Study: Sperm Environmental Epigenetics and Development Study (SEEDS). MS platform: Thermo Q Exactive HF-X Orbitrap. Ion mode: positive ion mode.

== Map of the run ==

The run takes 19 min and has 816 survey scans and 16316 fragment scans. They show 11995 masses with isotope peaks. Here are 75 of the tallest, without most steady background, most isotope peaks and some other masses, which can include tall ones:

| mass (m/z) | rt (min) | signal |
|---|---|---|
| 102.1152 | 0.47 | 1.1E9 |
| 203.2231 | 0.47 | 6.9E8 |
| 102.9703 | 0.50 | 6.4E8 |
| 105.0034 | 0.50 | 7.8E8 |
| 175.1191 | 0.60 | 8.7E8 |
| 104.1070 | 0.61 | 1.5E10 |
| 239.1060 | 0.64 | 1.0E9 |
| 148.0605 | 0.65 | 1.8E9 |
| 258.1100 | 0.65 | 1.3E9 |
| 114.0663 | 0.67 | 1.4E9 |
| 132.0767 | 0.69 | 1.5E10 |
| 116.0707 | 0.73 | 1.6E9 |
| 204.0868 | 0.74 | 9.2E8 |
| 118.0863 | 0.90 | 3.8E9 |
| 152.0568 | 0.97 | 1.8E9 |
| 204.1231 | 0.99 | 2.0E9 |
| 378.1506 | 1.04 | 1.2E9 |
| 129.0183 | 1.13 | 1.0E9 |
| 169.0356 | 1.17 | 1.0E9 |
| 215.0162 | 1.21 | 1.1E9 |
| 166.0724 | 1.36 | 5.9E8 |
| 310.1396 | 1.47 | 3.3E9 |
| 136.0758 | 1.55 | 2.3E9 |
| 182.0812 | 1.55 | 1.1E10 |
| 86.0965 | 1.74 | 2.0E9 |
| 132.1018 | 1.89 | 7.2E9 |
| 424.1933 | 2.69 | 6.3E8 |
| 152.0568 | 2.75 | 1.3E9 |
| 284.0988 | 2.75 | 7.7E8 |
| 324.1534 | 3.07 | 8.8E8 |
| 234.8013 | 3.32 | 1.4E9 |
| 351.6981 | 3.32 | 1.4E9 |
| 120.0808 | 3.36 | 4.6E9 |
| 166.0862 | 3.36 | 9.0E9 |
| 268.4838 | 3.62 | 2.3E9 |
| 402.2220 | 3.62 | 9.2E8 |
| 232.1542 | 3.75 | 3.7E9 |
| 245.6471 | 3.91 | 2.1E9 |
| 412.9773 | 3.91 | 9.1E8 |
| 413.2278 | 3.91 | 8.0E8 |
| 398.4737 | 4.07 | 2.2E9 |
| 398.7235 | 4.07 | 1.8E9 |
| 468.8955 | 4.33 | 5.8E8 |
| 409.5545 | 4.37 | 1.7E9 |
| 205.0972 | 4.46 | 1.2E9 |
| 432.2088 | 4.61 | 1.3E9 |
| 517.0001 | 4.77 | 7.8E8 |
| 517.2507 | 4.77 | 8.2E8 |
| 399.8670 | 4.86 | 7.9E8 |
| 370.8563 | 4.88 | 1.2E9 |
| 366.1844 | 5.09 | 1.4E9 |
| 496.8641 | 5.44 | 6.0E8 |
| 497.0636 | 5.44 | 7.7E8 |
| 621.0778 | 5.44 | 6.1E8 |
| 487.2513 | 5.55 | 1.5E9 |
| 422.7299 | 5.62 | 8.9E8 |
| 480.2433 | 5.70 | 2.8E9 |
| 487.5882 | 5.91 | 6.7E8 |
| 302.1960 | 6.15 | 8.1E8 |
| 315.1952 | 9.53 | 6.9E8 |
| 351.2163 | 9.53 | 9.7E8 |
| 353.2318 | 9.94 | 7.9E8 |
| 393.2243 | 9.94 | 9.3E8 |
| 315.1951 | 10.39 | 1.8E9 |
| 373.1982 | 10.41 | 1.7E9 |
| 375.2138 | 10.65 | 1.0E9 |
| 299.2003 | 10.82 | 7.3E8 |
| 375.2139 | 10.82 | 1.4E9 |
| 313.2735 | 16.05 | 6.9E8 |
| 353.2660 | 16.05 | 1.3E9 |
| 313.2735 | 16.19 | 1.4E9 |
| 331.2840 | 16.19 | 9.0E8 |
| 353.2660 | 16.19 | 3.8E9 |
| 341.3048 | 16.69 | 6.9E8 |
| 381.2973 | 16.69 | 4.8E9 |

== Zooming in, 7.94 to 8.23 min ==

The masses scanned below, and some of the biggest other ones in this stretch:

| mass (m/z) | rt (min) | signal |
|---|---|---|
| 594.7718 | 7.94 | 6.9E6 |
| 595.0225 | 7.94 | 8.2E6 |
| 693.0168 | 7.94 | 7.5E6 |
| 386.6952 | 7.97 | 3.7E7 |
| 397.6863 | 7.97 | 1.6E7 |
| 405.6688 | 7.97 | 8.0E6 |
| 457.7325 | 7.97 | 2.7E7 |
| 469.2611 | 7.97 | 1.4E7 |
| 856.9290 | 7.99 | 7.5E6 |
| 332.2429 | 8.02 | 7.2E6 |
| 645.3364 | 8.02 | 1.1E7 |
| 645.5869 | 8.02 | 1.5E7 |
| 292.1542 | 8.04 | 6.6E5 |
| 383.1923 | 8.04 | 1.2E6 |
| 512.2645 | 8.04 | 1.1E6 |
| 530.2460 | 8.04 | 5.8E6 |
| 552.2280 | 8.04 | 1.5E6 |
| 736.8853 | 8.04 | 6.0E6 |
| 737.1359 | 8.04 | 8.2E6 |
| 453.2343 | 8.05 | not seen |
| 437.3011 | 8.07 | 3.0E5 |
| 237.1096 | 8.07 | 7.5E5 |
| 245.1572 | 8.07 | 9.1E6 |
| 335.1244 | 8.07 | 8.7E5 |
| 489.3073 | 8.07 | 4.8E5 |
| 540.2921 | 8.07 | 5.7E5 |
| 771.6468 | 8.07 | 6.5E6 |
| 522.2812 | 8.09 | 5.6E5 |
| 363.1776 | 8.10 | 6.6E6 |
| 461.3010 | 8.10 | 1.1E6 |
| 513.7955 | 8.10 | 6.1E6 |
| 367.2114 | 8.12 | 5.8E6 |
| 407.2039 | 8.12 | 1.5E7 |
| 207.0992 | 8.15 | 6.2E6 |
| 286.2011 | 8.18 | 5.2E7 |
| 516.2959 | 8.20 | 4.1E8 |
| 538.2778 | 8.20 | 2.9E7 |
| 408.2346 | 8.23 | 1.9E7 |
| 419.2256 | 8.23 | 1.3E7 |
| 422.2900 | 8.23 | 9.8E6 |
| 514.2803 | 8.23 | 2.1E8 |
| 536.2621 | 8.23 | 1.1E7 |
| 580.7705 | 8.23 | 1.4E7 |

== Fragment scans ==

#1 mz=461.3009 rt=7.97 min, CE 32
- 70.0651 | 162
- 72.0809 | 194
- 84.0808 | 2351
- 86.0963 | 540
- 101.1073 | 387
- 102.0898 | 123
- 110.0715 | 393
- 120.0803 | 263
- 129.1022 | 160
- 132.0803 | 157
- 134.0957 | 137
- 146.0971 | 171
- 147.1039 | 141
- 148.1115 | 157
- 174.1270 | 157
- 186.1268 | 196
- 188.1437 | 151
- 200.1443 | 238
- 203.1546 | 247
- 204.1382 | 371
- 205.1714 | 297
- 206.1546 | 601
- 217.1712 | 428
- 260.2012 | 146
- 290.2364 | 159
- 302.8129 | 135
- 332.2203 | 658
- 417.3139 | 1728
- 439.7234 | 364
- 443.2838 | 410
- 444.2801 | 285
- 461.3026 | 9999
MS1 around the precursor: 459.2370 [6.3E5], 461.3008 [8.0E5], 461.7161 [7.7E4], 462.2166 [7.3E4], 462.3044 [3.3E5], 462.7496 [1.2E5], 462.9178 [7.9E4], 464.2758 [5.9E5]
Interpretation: Tentative composition C26H41N2O5+. This scan alone may not settle the call.
Peak assignments:
- 461.3026 C26H41N2O5+ precursor
- 260.2012 C17H26NO+
- 206.1546 C13H20NO+
- 204.1382 C13H18NO+
- 203.1546 C13H19N2+
- 200.1443 C14H18N+
- 188.1437 C13H18N+
- 174.1270 C12H16N+
- 148.1115 C10H14N+
- 146.0971 C10H12N+
- 134.0957 C9H12N+
- 132.0803 C9H10N+
- 129.1022 C6H13N2O+
- 120.0803 C8H10N+
- 101.1073 C5H13N2+
- 86.0963 C5H12N+
- 84.0808 C5H10N+
- 72.0809 C4H10N+
- 70.0651 C4H8N+

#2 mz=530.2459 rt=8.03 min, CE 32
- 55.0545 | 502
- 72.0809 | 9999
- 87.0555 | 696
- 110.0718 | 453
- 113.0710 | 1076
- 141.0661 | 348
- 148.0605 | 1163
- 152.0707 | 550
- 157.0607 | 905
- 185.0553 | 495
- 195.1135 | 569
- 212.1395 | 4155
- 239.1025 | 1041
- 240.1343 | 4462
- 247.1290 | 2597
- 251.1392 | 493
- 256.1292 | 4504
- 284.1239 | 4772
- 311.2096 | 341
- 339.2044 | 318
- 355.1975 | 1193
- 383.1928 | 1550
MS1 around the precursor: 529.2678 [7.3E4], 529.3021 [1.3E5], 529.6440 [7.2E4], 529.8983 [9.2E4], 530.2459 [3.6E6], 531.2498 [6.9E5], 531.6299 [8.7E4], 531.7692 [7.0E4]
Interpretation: C22H36N5O10+; most likely C22H35N5O10 as [M+H]+. No structure assigned. The call may need more than this one scan.
Peak assignments:
- 284.1239 C12H18N3O5+
- 256.1292 C11H18N3O4+
- 251.1392 C13H19N2O3+
- 247.1290 C10H19N2O5+
- 240.1343 C11H18N3O3+
- 239.1025 C11H15N2O4+
- 212.1395 C10H18N3O2+
- 195.1135 C10H15N2O2+
- 185.0553 C7H9N2O4+
- 157.0607 C6H9N2O3+
- 152.0707 C8H10NO2+
- 148.0605 C5H10NO4+
- 113.0710 C5H9N2O+
- 110.0718 C5H8N3+
- 87.0555 C3H7N2O+
- 72.0809 C4H10N+
- 55.0545 C4H7+

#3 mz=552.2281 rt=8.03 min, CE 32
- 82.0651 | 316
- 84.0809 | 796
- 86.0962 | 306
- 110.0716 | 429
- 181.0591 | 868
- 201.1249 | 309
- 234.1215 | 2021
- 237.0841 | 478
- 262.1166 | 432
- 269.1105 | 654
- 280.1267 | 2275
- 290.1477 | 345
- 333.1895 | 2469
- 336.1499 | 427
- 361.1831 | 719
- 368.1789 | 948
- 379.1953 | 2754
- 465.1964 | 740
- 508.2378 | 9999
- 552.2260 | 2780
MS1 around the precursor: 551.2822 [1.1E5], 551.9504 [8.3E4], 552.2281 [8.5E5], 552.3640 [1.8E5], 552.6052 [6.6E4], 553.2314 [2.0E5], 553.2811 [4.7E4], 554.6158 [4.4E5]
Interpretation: Comes out with scan 2, and together they fit one molecule, C22H35N5O10, as [M+H]+ there and [M+Na]+ here. Without that clue: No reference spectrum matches. No formula scored well. Neutral losses: CO2 to 508.2378. Low-mass fragments fit 84.0809 C5H10N+.

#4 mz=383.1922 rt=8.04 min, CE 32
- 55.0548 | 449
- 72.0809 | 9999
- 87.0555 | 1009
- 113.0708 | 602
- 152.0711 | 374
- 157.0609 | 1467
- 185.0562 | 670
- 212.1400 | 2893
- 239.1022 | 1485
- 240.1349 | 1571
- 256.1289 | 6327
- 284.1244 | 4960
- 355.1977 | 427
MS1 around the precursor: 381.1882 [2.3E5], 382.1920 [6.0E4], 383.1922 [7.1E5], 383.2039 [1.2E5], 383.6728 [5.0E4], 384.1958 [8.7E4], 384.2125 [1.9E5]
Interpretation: Comes out with scan 2, which has this ion among its fragments, so it may be a piece broken off in the ion source. Going by this scan only: Tentative composition C17H27N4O6+.
Peak assignments:
- 355.1977 C16H27N4O5+ loss of CO
- 284.1244 C12H18N3O5+ loss of C5H9NO
- 256.1289 C11H18N3O4+ loss of C6H9NO2
- 240.1349 C11H18N3O3+ loss of C6H9NO3
- 239.1022 C11H15N2O4+ loss of C6H12N2O2
- 212.1400 C10H18N3O2+ loss of C7H9NO4
- 185.0562 C7H9N2O4+ loss of C10H18N2O2
- 157.0609 C6H9N2O3+
- 113.0708 C5H9N2O+
- 87.0555 C3H7N2O+
- 72.0809 C4H10N+
- 55.0548 C4H7+

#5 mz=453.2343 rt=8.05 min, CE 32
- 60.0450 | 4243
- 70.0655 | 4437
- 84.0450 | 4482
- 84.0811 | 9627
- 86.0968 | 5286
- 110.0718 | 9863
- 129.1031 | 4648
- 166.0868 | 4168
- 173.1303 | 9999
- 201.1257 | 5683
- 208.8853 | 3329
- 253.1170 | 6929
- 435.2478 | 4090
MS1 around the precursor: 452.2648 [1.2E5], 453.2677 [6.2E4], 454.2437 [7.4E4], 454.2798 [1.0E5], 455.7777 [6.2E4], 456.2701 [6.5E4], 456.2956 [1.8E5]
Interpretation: C21H33N4O7+; most likely C21H32N4O7 as [M+H]+. No structure assigned. This scan alone may not settle the call.
Peak assignments:
- 201.1257 C12H15N3+•
- 166.0868 C9H12NO2+
- 129.1031 C6H13N2O+
- 110.0718 C5H8N3+
- 86.0968 C5H12N+
- 84.0811 C5H10N+
- 84.0450 C4H6NO+
- 70.0655 C4H8N+
- 60.0450 C2H6NO+
Structure candidates for C21H32N4O7 [M+H]+, most likely first:
- CCC(C)C(NC(=O)C(N)CO)C(=O)NC(CO)C(=O)NC(Cc1ccccc1)C(=O)O (in silico): 12%
- CC(C)CC(NC(=O)C(N)CO)C(=O)NC(CO)C(=O)NC(Cc1ccccc1)C(=O)O (in silico): 3%
- something else: 85%

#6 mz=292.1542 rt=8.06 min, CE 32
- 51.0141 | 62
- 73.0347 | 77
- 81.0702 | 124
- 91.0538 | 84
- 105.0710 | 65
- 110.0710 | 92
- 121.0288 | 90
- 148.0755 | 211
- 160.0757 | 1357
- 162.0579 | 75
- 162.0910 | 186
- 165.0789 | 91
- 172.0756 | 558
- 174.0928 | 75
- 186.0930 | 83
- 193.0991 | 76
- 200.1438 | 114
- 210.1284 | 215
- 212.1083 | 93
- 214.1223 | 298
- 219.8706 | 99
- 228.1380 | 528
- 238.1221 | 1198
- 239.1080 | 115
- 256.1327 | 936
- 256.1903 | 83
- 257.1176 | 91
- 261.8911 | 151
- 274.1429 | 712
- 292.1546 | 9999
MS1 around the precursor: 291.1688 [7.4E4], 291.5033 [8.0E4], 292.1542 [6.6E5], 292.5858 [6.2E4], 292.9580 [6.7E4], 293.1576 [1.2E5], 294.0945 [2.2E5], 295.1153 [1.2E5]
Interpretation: Composition C16H22NO4+; not identified further.
Peak assignments:
- 292.1546 C16H22NO4+ precursor
- 257.1176 C16H17O3+ loss of H2O + NH3
- 256.1327 C16H18NO2+ loss of 2 H2O
- 238.1221 C16H16NO+ loss of 3 H2O
- 228.1380 C15H18NO+ loss of CH2O2 + H2O
- 214.1223 C14H16NO+ loss of C2H6O3
- 210.1284 C15H16N+
- 200.1438 C14H18N+ loss of C2H4O4
- 172.0756 C11H10NO+ loss of C5H12O3
- 162.0910 C10H12NO+ loss of C6H10O3
- 160.0757 C10H10NO+ loss of C6H12O3
- 148.0755 C9H10NO+ loss of C7H12O3
- 121.0288 C7H5O2+ loss of C9H17NO2
- 91.0538 C7H7+
- 81.0702 C6H9+

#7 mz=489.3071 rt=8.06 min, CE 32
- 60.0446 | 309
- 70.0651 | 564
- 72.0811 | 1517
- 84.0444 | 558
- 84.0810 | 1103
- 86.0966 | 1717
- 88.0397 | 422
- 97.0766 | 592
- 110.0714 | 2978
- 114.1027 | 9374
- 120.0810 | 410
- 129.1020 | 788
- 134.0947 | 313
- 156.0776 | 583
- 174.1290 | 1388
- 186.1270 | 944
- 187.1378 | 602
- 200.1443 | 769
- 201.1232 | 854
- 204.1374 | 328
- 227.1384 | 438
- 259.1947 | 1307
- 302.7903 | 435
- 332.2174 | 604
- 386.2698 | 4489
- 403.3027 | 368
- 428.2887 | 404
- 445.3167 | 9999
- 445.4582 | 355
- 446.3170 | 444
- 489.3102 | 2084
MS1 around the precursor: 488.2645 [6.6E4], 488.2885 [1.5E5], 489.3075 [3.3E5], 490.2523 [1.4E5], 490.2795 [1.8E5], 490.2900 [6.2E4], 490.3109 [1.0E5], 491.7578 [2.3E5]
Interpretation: Tentative composition C26H41N4O5+.
Peak assignments:
- 489.3102 C26H41N4O5+ precursor
- 445.3167 C25H41N4O3+ loss of CO2
- 386.2698 C24H36NO3+ loss of C2H5N3O2
- 332.2174 C15H30N3O5+ loss of C11H11N
- 227.1384 C11H19N2O3+
- 201.1232 C9H17N2O3+
- 200.1443 C14H18N+
- 186.1270 C13H16N+
- 156.0776 C6H10N3O2+
- 129.1020 C6H13N2O+
- 120.0810 C8H10N+
- 114.1027 C5H12N3+
- 110.0714 C5H8N3+
- 97.0766 C5H9N2+
- 88.0397 C3H6NO2+
- 86.0966 C5H12N+
- 84.0810 C5H10N+
- 84.0444 C4H6NO+
- 72.0811 C4H10N+
- 70.0651 C4H8N+

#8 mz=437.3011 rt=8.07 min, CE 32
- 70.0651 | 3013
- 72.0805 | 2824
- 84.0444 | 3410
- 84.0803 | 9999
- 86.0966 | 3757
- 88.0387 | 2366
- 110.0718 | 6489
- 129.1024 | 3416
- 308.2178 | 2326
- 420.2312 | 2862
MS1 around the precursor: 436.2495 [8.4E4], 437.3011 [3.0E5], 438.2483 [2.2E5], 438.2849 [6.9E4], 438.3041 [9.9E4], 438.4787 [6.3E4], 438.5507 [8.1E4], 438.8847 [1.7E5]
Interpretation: Tentative composition C24H41N2O5+. This scan alone may not settle the call.
Peak assignments:
- 129.1024 C6H13N2O+
- 88.0387 C3H6NO2+
- 86.0966 C5H12N+
- 84.0803 C5H10N+
- 84.0444 C4H6NO+
- 72.0805 C4H10N+
- 70.0651 C4H8N+

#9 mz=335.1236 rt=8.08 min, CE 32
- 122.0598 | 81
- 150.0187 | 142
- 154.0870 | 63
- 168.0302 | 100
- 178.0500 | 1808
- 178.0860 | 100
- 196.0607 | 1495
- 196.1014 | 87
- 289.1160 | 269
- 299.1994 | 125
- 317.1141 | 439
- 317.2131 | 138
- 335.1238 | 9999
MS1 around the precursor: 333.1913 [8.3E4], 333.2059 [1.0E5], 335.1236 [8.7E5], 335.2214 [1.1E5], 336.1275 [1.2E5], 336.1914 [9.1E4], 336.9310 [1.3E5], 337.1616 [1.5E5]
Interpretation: Composition C16H19N2O6+; not identified further.
Peak assignments:
- 335.1238 C16H19N2O6+ precursor
- 317.1141 C16H17N2O5+ loss of H2O
- 196.0607 C9H10NO4+ loss of C7H9NO2
- 178.0860 C10H12NO2+ loss of C6H7NO4
- 178.0500 C9H8NO3+ loss of C7H11NO3
- 168.0302 C7H6NO4+ loss of C9H13NO2
- 150.0187 C7H4NO3+ loss of C9H15NO3
- 122.0598 C7H8NO+

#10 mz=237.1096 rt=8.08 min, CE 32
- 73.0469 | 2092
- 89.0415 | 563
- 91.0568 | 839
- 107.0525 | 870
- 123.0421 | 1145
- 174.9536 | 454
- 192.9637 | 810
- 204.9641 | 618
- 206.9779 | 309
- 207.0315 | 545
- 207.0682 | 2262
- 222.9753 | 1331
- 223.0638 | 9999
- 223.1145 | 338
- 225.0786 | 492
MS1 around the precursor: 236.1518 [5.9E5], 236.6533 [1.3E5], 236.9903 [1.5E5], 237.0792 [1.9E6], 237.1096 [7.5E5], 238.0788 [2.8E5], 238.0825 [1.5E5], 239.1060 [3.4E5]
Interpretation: Reads as siloxane background ion. The spectrum may be mixed.

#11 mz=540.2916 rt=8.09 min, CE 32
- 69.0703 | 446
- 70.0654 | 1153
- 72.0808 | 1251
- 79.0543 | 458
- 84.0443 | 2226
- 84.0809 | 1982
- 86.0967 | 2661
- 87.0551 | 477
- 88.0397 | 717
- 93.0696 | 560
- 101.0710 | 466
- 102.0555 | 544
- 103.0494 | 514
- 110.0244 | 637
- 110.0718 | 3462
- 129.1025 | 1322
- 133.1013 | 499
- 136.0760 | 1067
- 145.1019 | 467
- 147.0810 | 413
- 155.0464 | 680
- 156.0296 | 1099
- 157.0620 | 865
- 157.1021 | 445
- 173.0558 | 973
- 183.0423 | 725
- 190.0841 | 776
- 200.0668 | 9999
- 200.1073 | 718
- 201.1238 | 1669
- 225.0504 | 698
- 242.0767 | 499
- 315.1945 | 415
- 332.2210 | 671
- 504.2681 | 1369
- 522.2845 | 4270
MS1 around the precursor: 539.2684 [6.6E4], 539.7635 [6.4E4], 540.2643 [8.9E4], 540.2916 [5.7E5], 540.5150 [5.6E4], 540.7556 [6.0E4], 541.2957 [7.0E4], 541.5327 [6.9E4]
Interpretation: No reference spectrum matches. No formula scored well. Low-mass fragments fit 173.0558 C6H9N2O4+, 156.0296 C6H6NO4+, 136.0760 C8H10NO+, 129.1025 C6H13N2O+, 102.0555 C4H8NO2+, 93.0696 C7H9+, 88.0397 C3H6NO2+, 86.0967 C5H12N+, 84.0809 C5H10N+, 84.0443 C4H6NO+, 72.0808 C4H10N+, 70.0654 C4H8N+.

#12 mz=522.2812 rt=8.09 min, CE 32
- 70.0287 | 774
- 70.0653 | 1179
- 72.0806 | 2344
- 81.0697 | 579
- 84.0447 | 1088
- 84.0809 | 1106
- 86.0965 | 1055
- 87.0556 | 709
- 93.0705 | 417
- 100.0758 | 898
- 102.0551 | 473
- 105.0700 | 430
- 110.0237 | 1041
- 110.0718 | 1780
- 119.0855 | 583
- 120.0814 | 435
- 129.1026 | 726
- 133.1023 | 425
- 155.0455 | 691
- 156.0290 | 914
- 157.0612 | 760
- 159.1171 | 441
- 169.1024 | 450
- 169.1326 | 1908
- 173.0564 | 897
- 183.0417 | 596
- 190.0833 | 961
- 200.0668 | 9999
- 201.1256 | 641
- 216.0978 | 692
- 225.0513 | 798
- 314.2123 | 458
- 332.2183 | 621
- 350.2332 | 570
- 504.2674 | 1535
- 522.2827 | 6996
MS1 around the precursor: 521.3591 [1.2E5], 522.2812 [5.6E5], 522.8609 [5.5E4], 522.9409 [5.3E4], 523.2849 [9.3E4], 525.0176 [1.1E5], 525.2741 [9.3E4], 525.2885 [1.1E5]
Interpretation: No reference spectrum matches. Formula candidates: C26H40N3O8+, score 0.68. If right, neutral C26H39N3O8, [M+H]+. Assuming C26H40N3O8+: assigned ions: 350.2332 C20H32NO4+, 332.2183 C15H30N3O5+, 314.2123 C20H28NO2+, 225.0513 C9H9N2O5+, 216.0978 C8H14N3O4+, 200.0668 C7H10N3O4+, 173.0564 C6H9N2O4+, 159.1171 C12H15+, 157.0612 C6H9N2O3+, 156.0290 C6H6NO4+, 155.0455 C6H7N2O3+, 129.1026 C6H13N2O+, 120.0814 C8H10N+, 119.0855 C9H11+, 110.0718 C5H8N3+, 110.0237 C5H4NO2+, 105.0700 C8H9+, 102.0551 C4H8NO2+, 100.0758 C5H10NO+, 93.0705 C7H9+, 87.0556 C3H7N2O+, 86.0965 C5H12N+, 84.0809 C5H10N+, 84.0447 C4H6NO+, 81.0697 C6H9+, 72.0806 C4H10N+, 70.0653 C4H8N+, 70.0287 C3H4NO+.

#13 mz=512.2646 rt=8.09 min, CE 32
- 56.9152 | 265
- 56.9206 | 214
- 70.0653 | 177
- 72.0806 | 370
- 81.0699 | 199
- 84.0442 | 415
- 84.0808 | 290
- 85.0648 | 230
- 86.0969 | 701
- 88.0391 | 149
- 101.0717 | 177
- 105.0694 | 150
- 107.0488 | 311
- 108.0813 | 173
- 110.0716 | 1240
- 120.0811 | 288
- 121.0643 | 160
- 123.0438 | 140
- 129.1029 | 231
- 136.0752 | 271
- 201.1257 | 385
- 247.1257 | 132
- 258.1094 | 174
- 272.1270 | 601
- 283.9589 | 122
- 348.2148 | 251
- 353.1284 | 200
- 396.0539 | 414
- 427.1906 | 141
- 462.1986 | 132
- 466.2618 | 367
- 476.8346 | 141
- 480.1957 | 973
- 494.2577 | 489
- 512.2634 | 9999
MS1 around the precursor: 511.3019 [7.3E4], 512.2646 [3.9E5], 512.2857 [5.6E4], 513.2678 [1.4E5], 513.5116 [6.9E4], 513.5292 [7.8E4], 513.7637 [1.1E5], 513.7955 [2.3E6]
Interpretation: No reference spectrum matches. No formula scored well. Low-mass fragments fit 129.1029 C6H13N2O+, 123.0438 C7H7O2+, 120.0811 C8H10N+, 110.0716 C5H8N3+, 108.0813 C7H10N+, 107.0488 C7H7O+, 105.0694 C8H9+, 88.0391 C3H6NO2+, 86.0969 C5H12N+, 85.0648 C5H9O+, 84.0808 C5H10N+, 84.0442 C4H6NO+, 81.0699 C6H9+, 72.0806 C4H10N+, 70.0653 C4H8N+.

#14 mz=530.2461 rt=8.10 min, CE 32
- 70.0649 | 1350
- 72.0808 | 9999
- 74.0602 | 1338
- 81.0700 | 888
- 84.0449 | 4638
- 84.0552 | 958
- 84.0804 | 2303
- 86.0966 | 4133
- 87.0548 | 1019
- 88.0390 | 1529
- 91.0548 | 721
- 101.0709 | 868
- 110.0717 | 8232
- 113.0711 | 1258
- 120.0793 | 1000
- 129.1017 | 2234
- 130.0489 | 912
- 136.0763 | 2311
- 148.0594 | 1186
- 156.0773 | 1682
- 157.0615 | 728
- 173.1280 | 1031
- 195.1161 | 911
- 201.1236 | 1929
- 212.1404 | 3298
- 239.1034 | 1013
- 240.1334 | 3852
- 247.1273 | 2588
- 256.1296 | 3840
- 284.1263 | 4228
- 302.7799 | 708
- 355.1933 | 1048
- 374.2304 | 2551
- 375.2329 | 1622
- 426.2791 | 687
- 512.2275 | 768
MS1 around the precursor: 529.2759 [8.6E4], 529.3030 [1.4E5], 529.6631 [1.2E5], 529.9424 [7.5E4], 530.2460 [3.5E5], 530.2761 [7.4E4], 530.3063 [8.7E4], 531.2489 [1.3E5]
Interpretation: Tentative composition C22H36N5O10+. The call may need more than this one scan. The spectrum may be mixed.
Peak assignments:
- 256.1296 C11H18N3O4+
- 239.1034 C11H15N2O4+
- 212.1404 C10H18N3O2+
- 201.1236 C9H17N2O3+
- 195.1161 C15H15+
- 173.1280 C8H17N2O2+
- 157.0615 C6H9N2O3+
- 156.0773 C6H10N3O2+
- 136.0763 C8H10NO+
- 129.1017 C6H13N2O+
- 113.0711 C5H9N2O+
- 110.0717 C5H8N3+
- 101.0709 C4H9N2O+
- 91.0548 C7H7+
- 88.0390 C3H6NO2+
- 87.0548 C3H7N2O+
- 86.0966 C5H12N+
- 84.0804 C5H10N+
- 84.0552 C3H6N3+
- 84.0449 C4H6NO+
- 81.0700 C6H9+
- 74.0602 C3H8NO+
- 72.0808 C4H10N+
- 70.0649 C4H8N+

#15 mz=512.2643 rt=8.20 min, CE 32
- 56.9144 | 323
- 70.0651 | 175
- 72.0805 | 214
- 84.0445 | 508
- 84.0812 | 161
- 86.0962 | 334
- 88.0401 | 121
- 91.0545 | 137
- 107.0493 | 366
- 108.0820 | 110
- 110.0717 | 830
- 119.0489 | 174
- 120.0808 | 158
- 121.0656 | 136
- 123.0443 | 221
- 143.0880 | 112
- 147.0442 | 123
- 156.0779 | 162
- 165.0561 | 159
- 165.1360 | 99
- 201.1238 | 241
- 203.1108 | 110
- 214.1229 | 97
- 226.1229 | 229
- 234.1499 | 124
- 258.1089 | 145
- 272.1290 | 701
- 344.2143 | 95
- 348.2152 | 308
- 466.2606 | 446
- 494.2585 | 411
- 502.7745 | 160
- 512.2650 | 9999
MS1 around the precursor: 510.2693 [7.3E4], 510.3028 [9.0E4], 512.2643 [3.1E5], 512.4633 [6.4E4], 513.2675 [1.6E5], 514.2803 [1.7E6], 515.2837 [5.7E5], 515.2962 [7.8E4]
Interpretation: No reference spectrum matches. No formula scored well. Low-mass fragments fit 123.0443 C7H7O2+, 120.0808 C8H10N+, 110.0717 C5H8N3+, 107.0493 C7H7O+, 91.0545 C7H7+, 86.0962 C5H12N+, 84.0812 C5H10N+, 84.0445 C4H6NO+, 72.0805 C4H10N+, 70.0651 C4H8N+.

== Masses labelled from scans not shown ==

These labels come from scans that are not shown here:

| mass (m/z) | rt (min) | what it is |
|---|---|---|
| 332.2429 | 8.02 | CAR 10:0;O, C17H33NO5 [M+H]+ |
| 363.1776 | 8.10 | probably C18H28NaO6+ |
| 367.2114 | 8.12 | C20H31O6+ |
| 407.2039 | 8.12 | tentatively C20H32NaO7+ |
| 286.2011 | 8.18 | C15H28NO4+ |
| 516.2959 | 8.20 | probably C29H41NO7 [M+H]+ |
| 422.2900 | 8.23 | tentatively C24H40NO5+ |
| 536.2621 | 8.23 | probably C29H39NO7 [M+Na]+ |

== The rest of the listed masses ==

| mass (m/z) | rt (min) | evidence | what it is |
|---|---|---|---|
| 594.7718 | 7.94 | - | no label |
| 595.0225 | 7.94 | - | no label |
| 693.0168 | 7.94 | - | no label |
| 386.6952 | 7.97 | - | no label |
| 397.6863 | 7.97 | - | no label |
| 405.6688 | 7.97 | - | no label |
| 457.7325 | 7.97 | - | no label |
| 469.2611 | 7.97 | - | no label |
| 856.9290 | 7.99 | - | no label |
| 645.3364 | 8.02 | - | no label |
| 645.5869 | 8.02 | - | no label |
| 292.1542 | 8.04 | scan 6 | C16H22NO4+ |
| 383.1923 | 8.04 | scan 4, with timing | C17H27N4O6+, probably an in-source fragment of the molecule that gives 530.2460 (C22H35N5O10) |
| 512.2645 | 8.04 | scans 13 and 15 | no label |
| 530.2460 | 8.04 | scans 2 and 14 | probably C22H35N5O10 [M+H]+ |
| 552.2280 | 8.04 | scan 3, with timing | probably [M+Na]+ of the molecule that gives 530.2460 (C22H35N5O10) |
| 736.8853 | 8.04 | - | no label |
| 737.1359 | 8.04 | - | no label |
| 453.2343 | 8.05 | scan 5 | probably C21H32N4O7 [M+H]+ (not in the survey scan, so doubtful) |
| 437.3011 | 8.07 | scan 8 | tentatively C24H41N2O5+ |
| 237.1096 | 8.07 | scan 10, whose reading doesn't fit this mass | no label |
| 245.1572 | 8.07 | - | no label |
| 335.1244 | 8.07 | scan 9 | C16H19N2O6+ |
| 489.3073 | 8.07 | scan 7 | tentatively C26H41N4O5+ |
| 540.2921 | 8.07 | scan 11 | no label |
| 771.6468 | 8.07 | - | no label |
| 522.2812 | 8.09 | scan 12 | no label |
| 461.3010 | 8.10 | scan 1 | tentatively C26H41N2O5+ |
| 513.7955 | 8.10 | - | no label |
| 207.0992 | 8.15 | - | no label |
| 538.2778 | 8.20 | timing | probably [M+Na]+ of the molecule that gives 516.2959 (C29H41NO7) |
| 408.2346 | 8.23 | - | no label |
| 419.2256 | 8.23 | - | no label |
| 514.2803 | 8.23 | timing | probably [M+H]+ of the molecule that gives 536.2621 (C29H39NO7) |
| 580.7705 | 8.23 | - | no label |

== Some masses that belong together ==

- At 8.04 min, 3 masses probably come from one molecule, C22H35N5O10: 530.2460 [M+H]+, 552.2280 [M+Na]+ and 383.1923 fragment.
- At 8.20 min, 2 masses probably come from one molecule, C29H41NO7: 516.2959 [M+H]+ and 538.2778 [M+Na]+.
- At 8.23 min, 2 masses probably come from one molecule, C29H39NO7: 536.2621 [M+Na]+ and 514.2803 [M+H]+.